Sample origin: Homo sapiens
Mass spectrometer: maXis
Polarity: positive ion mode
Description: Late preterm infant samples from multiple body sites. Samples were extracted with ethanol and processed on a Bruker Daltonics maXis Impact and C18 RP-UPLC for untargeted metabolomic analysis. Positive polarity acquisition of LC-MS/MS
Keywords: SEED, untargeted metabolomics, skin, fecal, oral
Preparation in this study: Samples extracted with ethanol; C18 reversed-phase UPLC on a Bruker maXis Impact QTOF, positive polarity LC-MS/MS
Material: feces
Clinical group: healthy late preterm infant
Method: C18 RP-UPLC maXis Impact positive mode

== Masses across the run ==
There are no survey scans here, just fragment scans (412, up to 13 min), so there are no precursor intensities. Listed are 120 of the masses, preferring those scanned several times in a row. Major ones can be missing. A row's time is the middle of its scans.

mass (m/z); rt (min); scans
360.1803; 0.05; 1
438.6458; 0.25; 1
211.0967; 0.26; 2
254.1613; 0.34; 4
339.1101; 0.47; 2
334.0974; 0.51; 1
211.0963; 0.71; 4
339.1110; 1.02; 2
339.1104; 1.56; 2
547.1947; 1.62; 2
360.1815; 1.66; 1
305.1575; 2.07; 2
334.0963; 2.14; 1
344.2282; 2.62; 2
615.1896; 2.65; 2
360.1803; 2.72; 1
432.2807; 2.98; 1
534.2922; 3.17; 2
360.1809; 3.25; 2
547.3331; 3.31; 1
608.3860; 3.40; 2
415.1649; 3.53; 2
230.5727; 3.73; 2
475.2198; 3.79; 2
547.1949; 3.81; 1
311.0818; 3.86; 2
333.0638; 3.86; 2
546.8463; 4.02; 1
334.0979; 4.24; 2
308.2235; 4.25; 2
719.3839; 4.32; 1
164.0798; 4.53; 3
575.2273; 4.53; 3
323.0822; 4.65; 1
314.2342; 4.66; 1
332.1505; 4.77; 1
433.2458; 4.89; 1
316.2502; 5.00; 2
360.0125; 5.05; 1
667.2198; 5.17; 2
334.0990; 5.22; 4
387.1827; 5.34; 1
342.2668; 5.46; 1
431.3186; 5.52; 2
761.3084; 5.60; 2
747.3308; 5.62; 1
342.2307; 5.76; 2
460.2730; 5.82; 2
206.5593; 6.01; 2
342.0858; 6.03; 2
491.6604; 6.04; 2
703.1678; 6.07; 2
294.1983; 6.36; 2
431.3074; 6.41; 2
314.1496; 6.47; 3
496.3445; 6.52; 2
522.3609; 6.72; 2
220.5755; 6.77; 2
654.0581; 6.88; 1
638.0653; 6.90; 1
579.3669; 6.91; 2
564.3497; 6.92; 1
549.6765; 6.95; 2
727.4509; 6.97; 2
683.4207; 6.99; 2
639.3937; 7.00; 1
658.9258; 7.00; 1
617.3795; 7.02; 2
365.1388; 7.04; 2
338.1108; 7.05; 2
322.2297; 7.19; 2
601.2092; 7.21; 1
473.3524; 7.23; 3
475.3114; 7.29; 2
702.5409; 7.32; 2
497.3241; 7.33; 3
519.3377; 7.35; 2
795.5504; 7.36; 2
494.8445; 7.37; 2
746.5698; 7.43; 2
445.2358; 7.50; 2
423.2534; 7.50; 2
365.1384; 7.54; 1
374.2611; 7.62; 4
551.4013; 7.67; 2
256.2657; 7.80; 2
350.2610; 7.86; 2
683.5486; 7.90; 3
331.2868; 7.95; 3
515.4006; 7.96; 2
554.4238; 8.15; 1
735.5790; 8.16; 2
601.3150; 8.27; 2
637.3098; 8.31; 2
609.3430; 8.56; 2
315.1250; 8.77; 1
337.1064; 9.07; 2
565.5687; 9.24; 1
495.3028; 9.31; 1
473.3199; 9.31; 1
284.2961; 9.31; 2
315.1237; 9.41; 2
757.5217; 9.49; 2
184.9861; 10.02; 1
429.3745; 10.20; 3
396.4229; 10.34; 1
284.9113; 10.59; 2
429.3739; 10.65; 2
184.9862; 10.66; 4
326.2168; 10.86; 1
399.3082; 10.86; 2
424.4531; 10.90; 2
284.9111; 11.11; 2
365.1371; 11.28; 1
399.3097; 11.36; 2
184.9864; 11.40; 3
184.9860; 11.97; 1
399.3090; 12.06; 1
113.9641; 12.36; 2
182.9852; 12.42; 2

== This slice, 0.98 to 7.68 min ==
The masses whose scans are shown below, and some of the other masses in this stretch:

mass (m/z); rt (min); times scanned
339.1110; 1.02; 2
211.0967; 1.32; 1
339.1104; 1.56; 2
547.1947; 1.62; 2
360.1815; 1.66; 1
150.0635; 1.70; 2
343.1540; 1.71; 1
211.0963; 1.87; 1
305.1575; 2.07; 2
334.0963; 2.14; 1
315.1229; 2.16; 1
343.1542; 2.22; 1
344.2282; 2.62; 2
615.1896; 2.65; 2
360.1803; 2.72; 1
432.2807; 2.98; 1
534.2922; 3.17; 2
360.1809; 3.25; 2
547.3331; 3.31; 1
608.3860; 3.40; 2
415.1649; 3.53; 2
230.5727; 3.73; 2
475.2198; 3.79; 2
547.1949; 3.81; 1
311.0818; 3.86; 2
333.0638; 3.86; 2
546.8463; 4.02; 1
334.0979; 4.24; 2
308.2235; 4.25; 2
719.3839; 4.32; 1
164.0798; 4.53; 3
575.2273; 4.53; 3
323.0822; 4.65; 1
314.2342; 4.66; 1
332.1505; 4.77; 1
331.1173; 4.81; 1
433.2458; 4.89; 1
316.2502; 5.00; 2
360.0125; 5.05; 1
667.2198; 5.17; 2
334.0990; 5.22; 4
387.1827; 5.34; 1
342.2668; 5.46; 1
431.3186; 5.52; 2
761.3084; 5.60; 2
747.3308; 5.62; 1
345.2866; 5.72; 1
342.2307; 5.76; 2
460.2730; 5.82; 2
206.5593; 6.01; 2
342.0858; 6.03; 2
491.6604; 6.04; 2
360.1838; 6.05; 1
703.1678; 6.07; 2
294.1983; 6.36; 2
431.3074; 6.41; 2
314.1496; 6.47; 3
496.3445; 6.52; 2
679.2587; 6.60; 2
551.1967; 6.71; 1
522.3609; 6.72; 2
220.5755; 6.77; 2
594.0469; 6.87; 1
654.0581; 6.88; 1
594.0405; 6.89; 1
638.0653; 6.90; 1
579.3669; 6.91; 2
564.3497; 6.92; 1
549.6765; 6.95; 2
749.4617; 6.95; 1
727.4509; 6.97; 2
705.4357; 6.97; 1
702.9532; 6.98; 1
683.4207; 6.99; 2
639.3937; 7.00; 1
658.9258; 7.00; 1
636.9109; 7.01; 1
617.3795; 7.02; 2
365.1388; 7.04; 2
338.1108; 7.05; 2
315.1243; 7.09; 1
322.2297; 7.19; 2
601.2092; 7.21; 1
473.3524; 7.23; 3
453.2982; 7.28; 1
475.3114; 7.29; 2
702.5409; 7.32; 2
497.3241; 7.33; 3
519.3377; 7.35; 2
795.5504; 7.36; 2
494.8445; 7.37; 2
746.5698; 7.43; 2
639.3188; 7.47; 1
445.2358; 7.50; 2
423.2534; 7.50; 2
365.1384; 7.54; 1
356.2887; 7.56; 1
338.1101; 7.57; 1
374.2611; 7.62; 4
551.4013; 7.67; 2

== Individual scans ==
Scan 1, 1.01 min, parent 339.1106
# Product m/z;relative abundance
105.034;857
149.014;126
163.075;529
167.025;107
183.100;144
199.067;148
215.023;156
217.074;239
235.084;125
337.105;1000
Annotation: Tentatively Diethylene glycol dibenzoate, O=C(OCCOCCOC(=O)c1ccccc1)c1ccccc1 (C18H18O5, [M+Na]+). What was isolated is the M+2 isotope of that ion. Estimated probability 0.58.

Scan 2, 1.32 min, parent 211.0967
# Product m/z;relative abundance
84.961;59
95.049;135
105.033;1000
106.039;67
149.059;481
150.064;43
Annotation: Likely 2-(2-Hydroxyethoxy)ethyl benzoate, O=C(OCCOCCO)c1ccccc1 (C11H14O4, [M+H]+). Estimated probability 0.75. Likely class: Benzene and substituted derivatives.
Assigned peaks: 149.059 C9H9O2+ (C2H6O2 lost) | 105.033 C7H5O+ benzoyl | 95.049 C6H7O+ (C5H8O3 lost)
Candidates for C11H14O4 [M+H]+, with the chance of each: 2-(2-Hydroxyethoxy)ethyl benzoate, O=C(OCCOCCO)c1ccccc1 (0.75) | not listed (0.25)

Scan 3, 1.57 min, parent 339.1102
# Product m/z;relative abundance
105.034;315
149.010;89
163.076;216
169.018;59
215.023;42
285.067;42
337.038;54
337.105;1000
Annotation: Tentatively Diethylene glycol dibenzoate, O=C(OCCOCCOC(=O)c1ccccc1)c1ccccc1 (C18H18O5, [M+Na]+). What was isolated is the M+2 isotope of that ion. Estimated probability 0.66.

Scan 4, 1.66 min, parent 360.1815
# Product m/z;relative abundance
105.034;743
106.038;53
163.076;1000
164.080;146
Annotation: Tentatively Di(propylene glycol) dibenzoate, CC(COCC(C)OC(=O)c1ccccc1)OC(=O)c1ccccc1 (C20H22O5, [M+NH4]+). Estimated probability 0.63. Likely class: Benzene and substituted derivatives.
Assigned peaks: 163.076 C10H11O2+ (C10H15NO3 lost) | 105.034 C7H5O+
Candidates for C20H22O5 [M+NH4]+, with the chance of each: Di(propylene glycol) dibenzoate, CC(COCC(C)OC(=O)c1ccccc1)OC(=O)c1ccccc1 (0.63) | 2-(2-benzoyloxypropoxy)propyl benzoate, CC(COC(=O)c1ccccc1)OCC(C)OC(=O)c1ccccc1 (0.14) | 2-(1-benzoyloxypropan-2-yloxy)propyl benzoate, CC(COC(=O)c1ccccc1)OC(C)COC(=O)c1ccccc1 (0.06) | 3-(3-benzoyloxypropoxy)propyl benzoate, O=C(OCCCOCCCOC(=O)c1ccccc1)c1ccccc1 (0.04) | not listed (0.13)

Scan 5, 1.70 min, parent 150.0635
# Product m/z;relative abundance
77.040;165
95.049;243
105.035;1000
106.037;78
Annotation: Ion formula C9H9O2+; adduct and structure open. What was isolated is the M+1 isotope of that ion. Estimated probability 0.97.

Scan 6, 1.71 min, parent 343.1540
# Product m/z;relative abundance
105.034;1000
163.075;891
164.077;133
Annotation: Tentatively Di(propylene glycol) dibenzoate, CC(COCC(C)OC(=O)c1ccccc1)OC(=O)c1ccccc1 (C20H22O5, [M+H]+). Estimated probability 0.61. Likely class: Benzene and substituted derivatives.
Assigned peaks: 163.075 C10H11O2+ (C10H12O3 lost) | 105.034 C7H5O+
Candidates for C20H22O5 [M+H]+, with the chance of each: Di(propylene glycol) dibenzoate, CC(COCC(C)OC(=O)c1ccccc1)OC(=O)c1ccccc1 (0.61) | 2-(2-benzoyloxypropoxy)propyl benzoate, CC(COC(=O)c1ccccc1)OCC(C)OC(=O)c1ccccc1 (0.11) | 3-(3-benzoyloxypropoxy)propyl benzoate, O=C(OCCCOCCCOC(=O)c1ccccc1)c1ccccc1 (0.10) | 2-(1-benzoyloxypropan-2-yloxy)propyl benzoate, CC(COC(=O)c1ccccc1)OC(C)COC(=O)c1ccccc1 (0.09) | not listed (0.09)

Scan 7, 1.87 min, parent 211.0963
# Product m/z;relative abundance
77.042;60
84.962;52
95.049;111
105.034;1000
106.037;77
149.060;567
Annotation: Likely 2-(2-Hydroxyethoxy)ethyl benzoate, O=C(OCCOCCO)c1ccccc1 (C11H14O4, [M+H]+). Estimated probability 0.75. Likely class: Benzene and substituted derivatives.
Assigned peaks: 149.060 C9H9O2+ (C2H6O2 lost) | 105.034 C7H5O+ benzoyl | 95.049 C6H7O+ (C5H8O3 lost)
Candidates for C11H14O4 [M+H]+, with the chance of each: 2-(2-Hydroxyethoxy)ethyl benzoate, O=C(OCCOCCO)c1ccccc1 (0.75) | not listed (0.25)

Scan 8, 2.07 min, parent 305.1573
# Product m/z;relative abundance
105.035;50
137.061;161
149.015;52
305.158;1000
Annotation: Likely Hexaethylene glycol, OCCOCCOCCOCCOCCOCCO (C12H26O7, [M+Na]+). This ion alone may not settle the call. Estimated probability 0.80.
Assigned peaks: 305.158 precursor | 137.061 C8H9O2+ | 105.035 C7H5O+

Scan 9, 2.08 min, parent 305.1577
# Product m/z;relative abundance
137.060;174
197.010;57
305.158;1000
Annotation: Likely Hexaethylene glycol, OCCOCCOCCOCCOCCOCCO (C12H26O7, [M+Na]+). This ion alone may not settle the call. Estimated probability 0.80.
Assigned peaks: 305.158 precursor | 137.060 C8H9O2+

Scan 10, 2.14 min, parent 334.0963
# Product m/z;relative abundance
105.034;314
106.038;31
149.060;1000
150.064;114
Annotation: Unassigned.

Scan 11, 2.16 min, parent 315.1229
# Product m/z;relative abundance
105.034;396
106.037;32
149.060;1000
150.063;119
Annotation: Tentatively Diethylene glycol dibenzoate, O=C(OCCOCCOC(=O)c1ccccc1)c1ccccc1 (C18H18O5, [M+H]+). Estimated probability 0.56.
Assigned peaks: 149.060 C9H9O2+ (C9H10O3 lost) | 105.034 C7H5O+
Candidates for C18H18O5 [M+H]+, with the chance of each: Diethylene glycol dibenzoate, O=C(OCCOCCOC(=O)c1ccccc1)c1ccccc1 (0.56) | not listed (0.44)

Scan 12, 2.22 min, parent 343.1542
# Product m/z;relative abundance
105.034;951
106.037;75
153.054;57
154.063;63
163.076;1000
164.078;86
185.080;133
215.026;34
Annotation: Tentatively Di(propylene glycol) dibenzoate, CC(COCC(C)OC(=O)c1ccccc1)OC(=O)c1ccccc1 (C20H22O5, [M+H]+). Estimated probability 0.60. Likely class: Benzene and substituted derivatives.
Assigned peaks: 185.080 C9H13O4+ (C11H10O lost) | 163.076 C10H11O2+ (C10H12O3 lost) | 153.054 C8H9O3+ (C12H14O2 lost) | 105.034 C7H5O+
Candidates for C20H22O5 [M+H]+, with the chance of each: Di(propylene glycol) dibenzoate, CC(COCC(C)OC(=O)c1ccccc1)OC(=O)c1ccccc1 (0.60) | 2-(2-benzoyloxypropoxy)propyl benzoate, CC(COC(=O)c1ccccc1)OCC(C)OC(=O)c1ccccc1 (0.11) | 3-(3-benzoyloxypropoxy)propyl benzoate, O=C(OCCCOCCCOC(=O)c1ccccc1)c1ccccc1 (0.10) | 2-(1-benzoyloxypropan-2-yloxy)propyl benzoate, CC(COC(=O)c1ccccc1)OC(C)COC(=O)c1ccccc1 (0.09) | not listed (0.10)

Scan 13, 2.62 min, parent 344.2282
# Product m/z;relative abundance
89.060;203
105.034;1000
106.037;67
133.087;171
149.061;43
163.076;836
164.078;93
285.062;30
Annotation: Likely heptaethylene glycol, OCCOCCOCCOCCOCCOCCOCCO (C14H30O8, [M+NH4]+). Estimated probability 0.86. Likely class: Organooxygen compounds.
Assigned peaks: 163.076 C10H11O2+ | 149.061 C9H9O2+ | 133.087 C6H13O3+ | 105.034 C7H5O+ | 89.060 C4H9O2+
Candidates for C14H30O8 [M+NH4]+, with the chance of each: heptaethylene glycol, OCCOCCOCCOCCOCCOCCOCCO (0.86) | not listed (0.14)

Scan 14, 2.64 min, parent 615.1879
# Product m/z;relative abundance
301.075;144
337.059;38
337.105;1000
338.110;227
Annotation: Tentative formulas, best first: C34H31O11+ 0.15; C27H35O16+ 0.09.

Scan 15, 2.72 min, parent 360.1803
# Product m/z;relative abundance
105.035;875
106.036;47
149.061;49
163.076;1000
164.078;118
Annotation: Tentatively Di(propylene glycol) dibenzoate, CC(COCC(C)OC(=O)c1ccccc1)OC(=O)c1ccccc1 (C20H22O5, [M+NH4]+). Estimated probability 0.63. Likely class: Benzene and substituted derivatives.
Assigned peaks: 163.076 C10H11O2+ (C10H15NO3 lost) | 149.061 C9H9O2+ | 105.035 C7H5O+
Candidates for C20H22O5 [M+NH4]+, with the chance of each: Di(propylene glycol) dibenzoate, CC(COCC(C)OC(=O)c1ccccc1)OC(=O)c1ccccc1 (0.63) | 2-(2-benzoyloxypropoxy)propyl benzoate, CC(COC(=O)c1ccccc1)OCC(C)OC(=O)c1ccccc1 (0.14) | 2-(1-benzoyloxypropan-2-yloxy)propyl benzoate, CC(COC(=O)c1ccccc1)OC(C)COC(=O)c1ccccc1 (0.06) | 3-(3-benzoyloxypropoxy)propyl benzoate, O=C(OCCCOCCCOC(=O)c1ccccc1)c1ccccc1 (0.04) | not listed (0.13)

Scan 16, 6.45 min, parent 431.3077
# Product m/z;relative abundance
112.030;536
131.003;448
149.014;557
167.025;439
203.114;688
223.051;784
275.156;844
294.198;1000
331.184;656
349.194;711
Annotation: Unassigned.

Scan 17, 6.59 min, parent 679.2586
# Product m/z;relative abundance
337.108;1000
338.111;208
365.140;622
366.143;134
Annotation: Ion formula probably C38H40NaO10+. This ion alone may not settle the call. Estimated probability 0.57.

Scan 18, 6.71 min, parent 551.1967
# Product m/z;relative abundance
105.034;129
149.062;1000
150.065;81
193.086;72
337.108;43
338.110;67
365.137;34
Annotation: Ion C30H31O10+, likely [M+H]+ of C30H30O10; structure open. A better scan would help confirm this. Estimated probability 0.74.
Assigned peaks: 337.108 C20H17O5+ | 193.086 C11H13O3+ | 149.062 C9H9O2+ | 105.034 C7H5O+
Candidates for C30H30O10 [M+H]+, with the chance of each: O=C(OCCOCCOC(=O)c1ccccc1C(=O)OCCOCCOC(=O)c1ccccc1)c1ccccc1 (in silico) (0.14) | not listed (0.86)

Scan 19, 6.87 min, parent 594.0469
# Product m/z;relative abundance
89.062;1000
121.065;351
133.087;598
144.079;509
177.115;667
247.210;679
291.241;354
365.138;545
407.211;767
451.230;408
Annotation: Small ions: 89.062 C4H9O2+.

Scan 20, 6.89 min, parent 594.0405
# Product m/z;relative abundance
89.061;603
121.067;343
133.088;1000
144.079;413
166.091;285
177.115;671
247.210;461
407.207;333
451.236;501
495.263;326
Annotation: Small ions: 89.061 C4H9O2+.

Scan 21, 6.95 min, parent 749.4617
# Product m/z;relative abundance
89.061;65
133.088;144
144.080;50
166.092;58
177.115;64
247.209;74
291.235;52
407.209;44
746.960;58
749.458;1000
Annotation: Small ions: 89.061 C4H9O2+. Tentative formulas, best first: C45H65O9+ 0.17.

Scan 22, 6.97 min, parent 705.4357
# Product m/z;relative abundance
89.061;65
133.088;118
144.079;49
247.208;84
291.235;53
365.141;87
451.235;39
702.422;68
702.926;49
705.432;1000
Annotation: Small ions: 89.061 C4H9O2+.

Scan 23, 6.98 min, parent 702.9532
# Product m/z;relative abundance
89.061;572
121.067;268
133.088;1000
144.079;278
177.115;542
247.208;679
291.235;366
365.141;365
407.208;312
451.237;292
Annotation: Small ions: 89.061 C4H9O2+.

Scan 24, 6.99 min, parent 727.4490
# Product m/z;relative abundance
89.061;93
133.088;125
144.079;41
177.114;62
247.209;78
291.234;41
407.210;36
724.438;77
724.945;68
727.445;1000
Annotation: Small ions: 89.061 C4H9O2+.

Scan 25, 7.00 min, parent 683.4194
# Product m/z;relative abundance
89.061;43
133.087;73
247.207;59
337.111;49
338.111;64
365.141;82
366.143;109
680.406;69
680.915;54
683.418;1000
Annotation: Small ions: 89.061 C4H9O2+.

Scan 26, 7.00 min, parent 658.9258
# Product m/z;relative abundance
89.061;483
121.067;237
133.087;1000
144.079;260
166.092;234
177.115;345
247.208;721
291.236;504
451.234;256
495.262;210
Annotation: Small ions: 89.061 C4H9O2+.

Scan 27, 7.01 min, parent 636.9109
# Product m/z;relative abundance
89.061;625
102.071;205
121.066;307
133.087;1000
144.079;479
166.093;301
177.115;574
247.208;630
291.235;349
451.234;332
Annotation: Small ions: 89.061 C4H9O2+.

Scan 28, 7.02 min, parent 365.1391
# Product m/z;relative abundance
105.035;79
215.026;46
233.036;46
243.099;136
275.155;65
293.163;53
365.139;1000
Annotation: Ion C20H22NaO5+, likely [M+Na]+ of C20H22O5; structure open. Estimated probability 0.78. Likely class: Benzene and substituted derivatives. A better scan would help confirm this.
Assigned peaks: 365.139 precursor | 243.099 C13H16NaO3+ (C7H6O2 lost) | 105.035 C7H5O+
Candidates for C20H22O5 [M+Na]+, with the chance of each: Di(propylene glycol) dibenzoate, CC(COCC(C)OC(=O)c1ccccc1)OC(=O)c1ccccc1 (0.20) | 2-(2-benzoyloxypropoxy)propyl benzoate, CC(COC(=O)c1ccccc1)OCC(C)OC(=O)c1ccccc1 (0.11) | 3-(3-benzoyloxypropoxy)propyl benzoate, O=C(OCCCOCCCOC(=O)c1ccccc1)c1ccccc1 (0.08) | not listed (0.61)

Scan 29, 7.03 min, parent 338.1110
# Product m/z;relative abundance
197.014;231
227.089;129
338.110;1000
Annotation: Ion formula probably C18H18NaO5+. What was isolated is the M+1 isotope of that ion.

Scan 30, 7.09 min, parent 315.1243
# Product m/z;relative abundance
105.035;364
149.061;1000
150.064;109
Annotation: Likely Diethylene glycol dibenzoate, O=C(OCCOCCOC(=O)c1ccccc1)c1ccccc1 or a close isomer (C18H18O5, [M+H]+). Estimated probability 0.89.
Assigned peaks: 149.061 C9H9O2+ (C9H10O3 lost) | 105.035 C7H5O+
Candidates for C18H18O5 [M+H]+, with the chance of each: Diethylene glycol dibenzoate, O=C(OCCOCCOC(=O)c1ccccc1)c1ccccc1 (0.45) | not listed (0.55)

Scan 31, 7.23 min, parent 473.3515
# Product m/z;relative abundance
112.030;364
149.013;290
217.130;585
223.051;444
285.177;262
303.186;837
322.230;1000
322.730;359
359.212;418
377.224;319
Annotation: Ion formula probably C26H49O7+. A better scan would help confirm this. Much of the strong signal is not assigned to this ion.

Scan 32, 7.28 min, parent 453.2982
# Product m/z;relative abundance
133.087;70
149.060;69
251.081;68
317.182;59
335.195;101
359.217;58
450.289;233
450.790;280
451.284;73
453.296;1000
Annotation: Ion formula C27H42NaO4+; adduct and structure open. This ion alone may not settle the call.

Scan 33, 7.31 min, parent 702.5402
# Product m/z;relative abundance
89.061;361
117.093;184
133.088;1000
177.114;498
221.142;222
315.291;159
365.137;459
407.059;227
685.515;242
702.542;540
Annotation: Ion formula probably C35H76NO12+. Estimated probability 0.63.
Assigned peaks: 702.542 precursor | 685.515 C35H73O12+ (NH3 lost) | 315.291 C19H39O3+ | 177.114 C8H17O4+ | 133.088 C6H13O3+ | 117.093 C6H13O2+ | 89.061 C4H9O2+

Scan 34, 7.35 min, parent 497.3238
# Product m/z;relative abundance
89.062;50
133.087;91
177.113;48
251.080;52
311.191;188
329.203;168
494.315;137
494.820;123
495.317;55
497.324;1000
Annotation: Small ions: 89.062 C4H9O2+.

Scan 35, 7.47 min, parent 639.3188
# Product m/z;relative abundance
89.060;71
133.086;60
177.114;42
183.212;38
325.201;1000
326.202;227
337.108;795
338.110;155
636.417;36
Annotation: Small ions: 89.060 C4H9O2+. Tentative formulas, best first: C36H47O10+ 0.11.

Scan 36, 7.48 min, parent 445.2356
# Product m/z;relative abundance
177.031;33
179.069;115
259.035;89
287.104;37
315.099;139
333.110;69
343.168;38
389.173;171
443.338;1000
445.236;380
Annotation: Ion formula probably C20H39NaO7P+. A better scan would help confirm this.

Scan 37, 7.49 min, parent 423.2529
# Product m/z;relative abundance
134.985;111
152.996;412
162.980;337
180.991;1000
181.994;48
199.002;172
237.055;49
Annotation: Tentatively dibutyl 2-dibutoxyphosphorylbutanedioate, CCCCOC(=O)CC(C(=O)OCCCC)P(=O)(OCCCC)OCCCC (C20H39O7P, [M+H]+). A better scan would help confirm this. Estimated probability 0.58.
Assigned peaks: 237.055 C8H14O6P+ (C12H26O lost) | 180.991 C4H6O6P+ | 162.980 C4H4O5P+ | 152.996 C3H6O5P+ | 134.985 C3H4O4P+
Candidates for C20H39O7P [M+H]+, with the chance of each: dibutyl 2-dibutoxyphosphorylbutanedioate, CCCCOC(=O)CC(C(=O)OCCCC)P(=O)(OCCCC)OCCCC (0.58) | not listed (0.42)

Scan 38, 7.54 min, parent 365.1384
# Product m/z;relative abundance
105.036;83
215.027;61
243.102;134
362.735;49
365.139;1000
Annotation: [M+Na]+ of C20H22O5; a weak lead is Di(propylene glycol) dibenzoate, CC(COCC(C)OC(=O)c1ccccc1)OC(=O)c1ccccc1 or something close to it. A better scan would help confirm this. Estimated probability 0.59.
Assigned peaks: 365.139 precursor | 105.036 C7H5O+
Candidates for C20H22O5 [M+Na]+, with the chance of each: Di(propylene glycol) dibenzoate, CC(COCC(C)OC(=O)c1ccccc1)OC(=O)c1ccccc1 (0.10) | 3-(3-benzoyloxypropoxy)propyl benzoate, O=C(OCCCOCCCOC(=O)c1ccccc1)c1ccccc1 (0.05) | 2-(2-benzoyloxypropoxy)propyl benzoate, CC(COC(=O)c1ccccc1)OCC(C)OC(=O)c1ccccc1 (0.04) | [2-(benzoyloxymethyl)-2-(hydroxymethyl)butyl] benzoate, CCC(CO)(COC(=O)c1ccccc1)COC(=O)c1ccccc1 (0.03) | not listed (0.78)

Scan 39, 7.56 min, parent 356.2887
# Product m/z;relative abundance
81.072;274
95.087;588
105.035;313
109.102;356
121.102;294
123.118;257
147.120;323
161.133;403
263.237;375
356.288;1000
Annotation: Small ions: 123.118 C9H15+, 121.102 C9H13+, 95.087 C7H11+, 81.072 C6H9+.

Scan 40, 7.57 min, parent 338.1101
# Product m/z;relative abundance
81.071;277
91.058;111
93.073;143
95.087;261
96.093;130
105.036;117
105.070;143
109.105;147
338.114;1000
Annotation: [M+Na]+ of C18H18O5; a weak lead is Diethylene glycol dibenzoate, O=C(OCCOCCOC(=O)c1ccccc1)c1ccccc1 or something close to it. What was isolated is the M+1 isotope of that ion. Estimated probability 0.51.

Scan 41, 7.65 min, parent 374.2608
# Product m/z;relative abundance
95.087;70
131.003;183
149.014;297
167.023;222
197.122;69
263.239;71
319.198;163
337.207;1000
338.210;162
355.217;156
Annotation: Small ions: 95.087 C7H11+.

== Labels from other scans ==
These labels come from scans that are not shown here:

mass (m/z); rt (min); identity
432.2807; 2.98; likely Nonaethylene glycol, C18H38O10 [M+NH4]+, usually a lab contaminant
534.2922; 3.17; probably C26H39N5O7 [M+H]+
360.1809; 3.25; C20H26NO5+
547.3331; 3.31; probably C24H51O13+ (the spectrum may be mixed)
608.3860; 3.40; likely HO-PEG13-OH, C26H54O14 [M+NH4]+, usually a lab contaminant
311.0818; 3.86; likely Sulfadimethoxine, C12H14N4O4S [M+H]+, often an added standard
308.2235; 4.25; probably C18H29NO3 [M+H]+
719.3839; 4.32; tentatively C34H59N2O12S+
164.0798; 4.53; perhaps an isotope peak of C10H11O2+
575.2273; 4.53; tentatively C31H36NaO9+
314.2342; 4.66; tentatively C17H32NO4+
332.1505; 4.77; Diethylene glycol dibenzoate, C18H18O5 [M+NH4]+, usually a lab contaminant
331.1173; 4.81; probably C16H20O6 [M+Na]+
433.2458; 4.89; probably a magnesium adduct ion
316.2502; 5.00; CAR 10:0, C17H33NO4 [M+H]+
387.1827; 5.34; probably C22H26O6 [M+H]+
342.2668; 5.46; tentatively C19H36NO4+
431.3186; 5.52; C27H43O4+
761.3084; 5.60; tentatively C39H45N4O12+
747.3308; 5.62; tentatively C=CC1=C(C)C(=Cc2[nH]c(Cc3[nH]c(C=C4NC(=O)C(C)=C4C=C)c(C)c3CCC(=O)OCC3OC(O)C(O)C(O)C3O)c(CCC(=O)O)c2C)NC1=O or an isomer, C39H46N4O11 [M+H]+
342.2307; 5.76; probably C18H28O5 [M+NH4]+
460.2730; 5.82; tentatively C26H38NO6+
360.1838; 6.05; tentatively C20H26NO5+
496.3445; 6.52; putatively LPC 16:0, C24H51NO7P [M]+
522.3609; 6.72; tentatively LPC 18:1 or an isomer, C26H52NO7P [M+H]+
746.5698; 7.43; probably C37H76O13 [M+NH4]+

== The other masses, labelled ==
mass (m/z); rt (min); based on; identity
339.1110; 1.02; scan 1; perhaps an isotope peak of C18H18NaO5+
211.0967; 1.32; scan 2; likely 2-(2-Hydroxyethoxy)ethyl benzoate, C11H14O4 [M+H]+, usually a lab contaminant
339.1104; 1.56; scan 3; perhaps an isotope peak of C18H18NaO5+
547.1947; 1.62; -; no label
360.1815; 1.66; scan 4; tentatively Di(propylene glycol) dibenzoate, C20H22O5 [M+NH4]+, usually a lab contaminant
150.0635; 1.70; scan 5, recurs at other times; perhaps an isotope peak of C9H9O2+ (perhaps background, or a peak's tail)
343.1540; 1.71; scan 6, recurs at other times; tentatively Di(propylene glycol) dibenzoate, C20H22O5 [M+H]+, usually a lab contaminant (perhaps background, or a peak's tail)
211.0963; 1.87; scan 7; likely 2-(2-Hydroxyethoxy)ethyl benzoate, C11H14O4 [M+H]+, usually a lab contaminant
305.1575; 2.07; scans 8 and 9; likely Hexaethylene glycol, C12H26O7 [M+Na]+, usually a lab contaminant
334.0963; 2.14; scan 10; no label
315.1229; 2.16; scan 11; tentatively Diethylene glycol dibenzoate, C18H18O5 [M+H]+, usually a lab contaminant
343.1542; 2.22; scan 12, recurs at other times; tentatively Di(propylene glycol) dibenzoate, C20H22O5 [M+H]+, usually a lab contaminant (perhaps background, or a peak's tail)
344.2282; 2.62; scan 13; likely heptaethylene glycol, C14H30O8 [M+NH4]+, usually a lab contaminant
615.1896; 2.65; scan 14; no label
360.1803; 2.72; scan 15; tentatively Di(propylene glycol) dibenzoate, C20H22O5 [M+NH4]+, usually a lab contaminant
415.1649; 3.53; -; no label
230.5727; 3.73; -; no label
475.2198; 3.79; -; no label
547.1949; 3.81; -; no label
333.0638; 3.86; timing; probably [M+Na]+ of the molecule that gives 311.0818 (likely Sulfadimethoxine), often an added standard
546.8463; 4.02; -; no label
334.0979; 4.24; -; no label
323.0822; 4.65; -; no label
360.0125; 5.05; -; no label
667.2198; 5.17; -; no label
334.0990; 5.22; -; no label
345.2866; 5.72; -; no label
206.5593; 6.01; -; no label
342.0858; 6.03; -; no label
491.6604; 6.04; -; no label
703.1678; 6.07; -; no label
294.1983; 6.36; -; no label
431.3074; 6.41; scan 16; no label
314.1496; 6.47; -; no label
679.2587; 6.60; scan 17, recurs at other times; tentatively C38H40NaO10+ (perhaps background, or a peak's tail)
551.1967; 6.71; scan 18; probably C30H30O10 [M+H]+
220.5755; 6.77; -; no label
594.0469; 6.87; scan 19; no label
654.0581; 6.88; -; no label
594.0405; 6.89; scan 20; no label
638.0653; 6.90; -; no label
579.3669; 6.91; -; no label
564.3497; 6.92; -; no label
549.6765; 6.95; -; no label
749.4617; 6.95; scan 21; no label
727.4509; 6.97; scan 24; no label
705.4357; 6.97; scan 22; no label
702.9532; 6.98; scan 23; no label
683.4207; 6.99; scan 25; no label
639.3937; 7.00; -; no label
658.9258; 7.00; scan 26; no label
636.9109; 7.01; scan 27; no label
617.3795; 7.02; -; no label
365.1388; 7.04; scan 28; probably C20H22O5 [M+Na]+
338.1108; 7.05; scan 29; perhaps an isotope peak of C18H18NaO5+
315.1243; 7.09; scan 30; likely Diethylene glycol dibenzoate or an isomer, C18H18O5 [M+H]+, usually a lab contaminant
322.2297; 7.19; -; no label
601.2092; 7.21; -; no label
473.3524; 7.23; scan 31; tentatively C26H49O7+ (the spectrum may be mixed)
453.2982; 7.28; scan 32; probably C27H42NaO4+, in a PEG-type series, so probably a contaminant
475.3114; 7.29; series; probably a PEG-type polymer or detergent, in a series with steps of C2H4O
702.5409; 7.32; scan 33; tentatively C35H76NO12+
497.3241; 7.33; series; probably a PEG-type polymer or detergent, in a series with steps of C2H4O
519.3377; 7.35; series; probably a PEG-type polymer or detergent, in a series with steps of C2H4O
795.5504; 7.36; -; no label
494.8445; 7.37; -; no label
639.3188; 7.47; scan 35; no label
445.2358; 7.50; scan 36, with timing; probably [M+Na]+ of the molecule that gives 423.2534 (tentatively dibutyl 2-dibutoxyphosphorylbutanedioate), usually a lab contaminant
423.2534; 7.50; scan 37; tentatively dibutyl 2-dibutoxyphosphorylbutanedioate, C20H39O7P [M+H]+, usually a lab contaminant
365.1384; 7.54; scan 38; tentatively Di(propylene glycol) dibenzoate or an isomer, C20H22O5 [M+Na]+, usually a lab contaminant
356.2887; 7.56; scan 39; no label
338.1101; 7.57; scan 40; perhaps an isotope peak of C18H18NaO5+
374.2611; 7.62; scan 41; no label
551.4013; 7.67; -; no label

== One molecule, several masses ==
- At 3.86 min, 2 masses probably come from one molecule, likely Sulfadimethoxine (C12H14N4O4S), often an added standard: 311.0818 [M+H]+ and 333.0638 [M+Na]+.
- At 7.50 min, 2 masses probably come from one molecule, tentatively dibutyl 2-dibutoxyphosphorylbutanedioate (C20H39O7P), usually a lab contaminant: 423.2534 [M+H]+ and 445.2358 [M+Na]+.